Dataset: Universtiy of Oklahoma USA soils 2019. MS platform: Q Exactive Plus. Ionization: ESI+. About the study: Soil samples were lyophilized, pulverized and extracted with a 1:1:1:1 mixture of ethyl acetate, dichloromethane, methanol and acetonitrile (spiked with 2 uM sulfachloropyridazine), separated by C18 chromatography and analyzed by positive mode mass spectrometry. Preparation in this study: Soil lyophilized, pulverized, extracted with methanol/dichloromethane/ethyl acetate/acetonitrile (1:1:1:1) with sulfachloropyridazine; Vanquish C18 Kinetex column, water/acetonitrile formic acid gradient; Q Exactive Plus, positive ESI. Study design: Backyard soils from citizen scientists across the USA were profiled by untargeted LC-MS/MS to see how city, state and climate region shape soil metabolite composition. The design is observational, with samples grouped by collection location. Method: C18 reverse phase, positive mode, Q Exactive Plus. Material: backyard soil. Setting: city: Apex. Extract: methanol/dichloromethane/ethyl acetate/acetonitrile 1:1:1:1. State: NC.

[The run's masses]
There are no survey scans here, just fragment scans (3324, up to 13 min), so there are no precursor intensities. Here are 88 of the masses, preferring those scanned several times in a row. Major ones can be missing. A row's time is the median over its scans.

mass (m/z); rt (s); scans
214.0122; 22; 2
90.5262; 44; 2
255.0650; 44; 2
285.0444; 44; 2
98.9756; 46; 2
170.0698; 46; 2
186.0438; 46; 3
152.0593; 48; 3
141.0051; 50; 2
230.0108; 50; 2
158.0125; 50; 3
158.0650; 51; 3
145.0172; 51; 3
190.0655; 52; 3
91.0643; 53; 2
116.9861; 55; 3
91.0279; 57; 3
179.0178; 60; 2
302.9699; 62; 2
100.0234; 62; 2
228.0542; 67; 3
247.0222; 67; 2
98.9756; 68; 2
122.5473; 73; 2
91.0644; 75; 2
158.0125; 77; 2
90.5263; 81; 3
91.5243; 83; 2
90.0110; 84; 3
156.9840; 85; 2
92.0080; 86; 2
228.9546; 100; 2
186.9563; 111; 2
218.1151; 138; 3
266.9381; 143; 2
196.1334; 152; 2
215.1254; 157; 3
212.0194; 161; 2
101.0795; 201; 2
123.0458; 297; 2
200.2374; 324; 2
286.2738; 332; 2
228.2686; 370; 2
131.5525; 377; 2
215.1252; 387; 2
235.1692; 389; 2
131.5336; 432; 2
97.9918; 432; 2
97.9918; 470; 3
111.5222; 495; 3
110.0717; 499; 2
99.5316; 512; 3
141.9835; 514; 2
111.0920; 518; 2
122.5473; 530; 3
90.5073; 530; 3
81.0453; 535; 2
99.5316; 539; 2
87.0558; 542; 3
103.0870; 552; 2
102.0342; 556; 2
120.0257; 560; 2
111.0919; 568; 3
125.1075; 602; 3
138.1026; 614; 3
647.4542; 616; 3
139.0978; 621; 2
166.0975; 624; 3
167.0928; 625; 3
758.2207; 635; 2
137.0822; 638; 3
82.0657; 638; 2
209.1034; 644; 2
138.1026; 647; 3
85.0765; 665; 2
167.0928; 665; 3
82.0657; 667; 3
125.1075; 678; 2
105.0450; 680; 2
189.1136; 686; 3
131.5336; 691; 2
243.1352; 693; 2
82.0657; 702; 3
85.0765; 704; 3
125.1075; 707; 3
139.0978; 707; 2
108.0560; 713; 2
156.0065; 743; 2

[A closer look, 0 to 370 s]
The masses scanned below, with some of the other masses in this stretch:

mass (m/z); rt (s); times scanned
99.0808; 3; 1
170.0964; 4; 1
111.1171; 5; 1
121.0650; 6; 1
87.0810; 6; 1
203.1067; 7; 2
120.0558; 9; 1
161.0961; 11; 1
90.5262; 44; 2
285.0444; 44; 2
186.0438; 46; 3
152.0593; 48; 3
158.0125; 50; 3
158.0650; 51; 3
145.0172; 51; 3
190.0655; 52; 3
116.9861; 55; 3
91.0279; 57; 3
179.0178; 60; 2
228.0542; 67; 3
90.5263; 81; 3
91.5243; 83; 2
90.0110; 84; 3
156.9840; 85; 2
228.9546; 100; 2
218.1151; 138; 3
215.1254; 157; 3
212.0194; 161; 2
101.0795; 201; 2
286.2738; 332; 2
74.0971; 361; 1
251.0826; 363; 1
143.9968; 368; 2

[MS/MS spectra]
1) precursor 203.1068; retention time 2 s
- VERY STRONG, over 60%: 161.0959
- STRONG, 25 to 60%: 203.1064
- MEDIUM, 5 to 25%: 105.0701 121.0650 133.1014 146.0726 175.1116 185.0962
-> The ion is C13H15O2+.
Peak formulas, by exact mass:
105.0701 C8H9+ loss of C5H6O2
121.0650 C8H9O+ loss of C5H6O
133.1014 C10H13+ loss of C3H2O2
146.0726 C10H10O+•
161.0959 C11H13O+ loss of C2H2O
175.1116 C12H15O+ loss of CO
185.0962 C13H13O+ loss of H2O
203.1064 precursor

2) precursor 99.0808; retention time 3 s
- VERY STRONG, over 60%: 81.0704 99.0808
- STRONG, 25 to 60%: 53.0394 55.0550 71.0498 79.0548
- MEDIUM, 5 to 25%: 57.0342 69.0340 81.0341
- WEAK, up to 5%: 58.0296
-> Likely formula C6H10O ([M+H]+, ion C6H11O+). Class: Organooxygen compounds.
Possible structures for C6H10O [M+H]+ (probability):
32% hexenal, CCCC=CC=O
13% Cyclohexanone, O=C1CCCCC1
4% 4-hexen-3-one, CC=CC(=O)CC
51% other
Peak formulas, by exact mass:
53.0394 C4H5+ loss of C2H6O
55.0550 C4H7+ loss of C2H4O
57.0342 C3H5O+ loss of C3H6
69.0340 C4H5O+ loss of C2H6
71.0498 C4H7O+ loss of C2H4
81.0704 C6H9+ loss of H2O
99.0808 precursor

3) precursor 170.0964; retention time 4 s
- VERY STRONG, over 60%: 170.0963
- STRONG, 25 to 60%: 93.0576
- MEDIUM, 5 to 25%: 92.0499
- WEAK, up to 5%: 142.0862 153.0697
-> The ion is C12H12N+.
Peak formulas, by exact mass:
92.0499 C6H6N+ loss of C6H6
93.0576 C6H7N+•
153.0697 C12H9+ loss of NH3
170.0963 precursor

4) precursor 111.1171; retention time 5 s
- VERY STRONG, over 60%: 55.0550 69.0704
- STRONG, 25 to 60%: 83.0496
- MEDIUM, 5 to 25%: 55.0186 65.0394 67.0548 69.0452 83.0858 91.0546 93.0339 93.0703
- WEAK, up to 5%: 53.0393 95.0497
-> The ion is C8H15+.
Peak formulas, by exact mass:
53.0393 C4H5+ loss of C4H10
55.0550 C4H7+ loss of C4H8
67.0548 C5H7+ loss of C3H8
69.0704 C5H9+ loss of C3H6
83.0858 C6H11+ loss of C2H4

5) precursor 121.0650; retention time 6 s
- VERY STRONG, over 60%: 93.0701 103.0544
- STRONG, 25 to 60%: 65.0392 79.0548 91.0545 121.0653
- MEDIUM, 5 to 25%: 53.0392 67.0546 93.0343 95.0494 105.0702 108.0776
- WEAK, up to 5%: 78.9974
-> The ion is C8H9O+.
Peak formulas, by exact mass:
53.0392 C4H5+ loss of C4H4O
65.0392 C5H5+ loss of C3H4O
67.0546 C5H7+ loss of C3H2O
79.0548 C6H7+ loss of C2H2O
91.0545 C7H7+ loss of CH2O
93.0343 C6H5O+ loss of C2H4
93.0701 C7H9+ loss of CO
95.0494 C6H7O+ loss of C2H2
103.0544 C8H7+ loss of H2O
121.0653 precursor

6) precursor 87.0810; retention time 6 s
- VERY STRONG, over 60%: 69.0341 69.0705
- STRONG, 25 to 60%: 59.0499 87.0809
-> Likely formula C5H10O ([M+H]+, ion C5H11O+).
Possible structures for C5H10O [M+H]+ (probability):
36% 2-methyl-3-buten-2-ol, C=CC(C)(C)O
8% Cyclopentanol, OC1CCCC1
3% 2-Pentanone, CCCC(C)=O
3% Isovaleraldehyde, CC(C)CC=O
3% 2-methylbutanal, CCC(C)C=O
47% other
Peak formulas, by exact mass:
59.0499 C3H7O+ loss of C2H4
69.0705 C5H9+ loss of H2O
87.0809 precursor

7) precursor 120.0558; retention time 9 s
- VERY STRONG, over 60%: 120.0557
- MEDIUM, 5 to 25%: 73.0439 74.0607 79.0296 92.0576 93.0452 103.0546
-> The ion is C6H6N3+.
Peak formulas, by exact mass:
79.0296 C4H3N2+ loss of C2H3N
93.0452 C5H5N2+ loss of HCN
120.0557 precursor

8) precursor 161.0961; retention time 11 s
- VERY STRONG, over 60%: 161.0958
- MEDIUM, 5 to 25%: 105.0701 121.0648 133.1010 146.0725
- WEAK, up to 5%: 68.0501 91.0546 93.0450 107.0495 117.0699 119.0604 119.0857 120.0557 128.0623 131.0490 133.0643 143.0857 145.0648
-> The ion is C11H13O+.
Peak formulas, by exact mass:
91.0546 C7H7+ loss of C4H6O
105.0701 C8H9+ loss of C3H4O
107.0495 C7H7O+ loss of C4H6
117.0699 C9H9+ loss of C2H4O
119.0857 C9H11+ loss of C2H2O
121.0648 C8H9O+ loss of C3H4
131.0490 C9H7O+ loss of C2H6
133.0643 C9H9O+ loss of C2H4
133.1010 C10H13+ loss of CO
143.0857 C11H11+ loss of H2O
145.0648 C10H9O+ loss of CH4
146.0725 C10H10O+•
161.0958 precursor

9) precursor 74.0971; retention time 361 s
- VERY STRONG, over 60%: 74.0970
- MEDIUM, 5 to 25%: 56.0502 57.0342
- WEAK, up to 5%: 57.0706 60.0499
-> Ion formula probably C4H12N+.

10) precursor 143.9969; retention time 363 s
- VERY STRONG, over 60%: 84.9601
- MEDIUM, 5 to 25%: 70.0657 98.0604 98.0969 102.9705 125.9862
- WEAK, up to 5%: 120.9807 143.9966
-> Likely calcium adduct ion: CaC4H5N2Na+. A better scan would help confirm this.

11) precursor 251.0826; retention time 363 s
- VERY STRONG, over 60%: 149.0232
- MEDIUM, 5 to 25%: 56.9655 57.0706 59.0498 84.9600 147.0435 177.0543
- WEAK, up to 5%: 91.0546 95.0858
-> Fragments with one fitting formula: 59.0498 C3H7O+, 57.0706 C4H9+.

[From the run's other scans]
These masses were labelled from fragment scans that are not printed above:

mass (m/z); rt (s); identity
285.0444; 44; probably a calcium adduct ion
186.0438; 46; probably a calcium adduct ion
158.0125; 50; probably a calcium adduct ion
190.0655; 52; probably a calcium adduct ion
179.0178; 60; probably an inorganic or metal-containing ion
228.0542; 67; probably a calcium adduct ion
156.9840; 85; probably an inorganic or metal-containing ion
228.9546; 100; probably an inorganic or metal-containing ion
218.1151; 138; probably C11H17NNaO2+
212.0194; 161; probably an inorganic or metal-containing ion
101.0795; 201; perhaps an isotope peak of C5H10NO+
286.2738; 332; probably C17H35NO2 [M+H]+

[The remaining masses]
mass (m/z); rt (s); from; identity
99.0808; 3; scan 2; probably C6H10O [M+H]+
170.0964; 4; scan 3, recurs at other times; C12H12N+ (perhaps background, or a peak's tail)
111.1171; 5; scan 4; C8H15+
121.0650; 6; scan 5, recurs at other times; C8H9O+ (perhaps background, or a peak's tail)
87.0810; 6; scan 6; probably C5H10O [M+H]+
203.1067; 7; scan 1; C13H15O2+
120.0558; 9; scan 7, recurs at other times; C6H6N3+ (perhaps background, or a peak's tail)
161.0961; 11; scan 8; C11H13O+
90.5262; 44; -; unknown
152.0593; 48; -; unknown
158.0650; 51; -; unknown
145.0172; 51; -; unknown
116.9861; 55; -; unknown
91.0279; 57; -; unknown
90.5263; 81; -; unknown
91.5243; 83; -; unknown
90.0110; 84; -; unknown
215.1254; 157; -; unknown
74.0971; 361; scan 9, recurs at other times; tentatively C4H12N+ (perhaps background, or a peak's tail)
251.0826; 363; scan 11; unknown
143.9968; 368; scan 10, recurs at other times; probably a calcium adduct ion (perhaps background, or a peak's tail)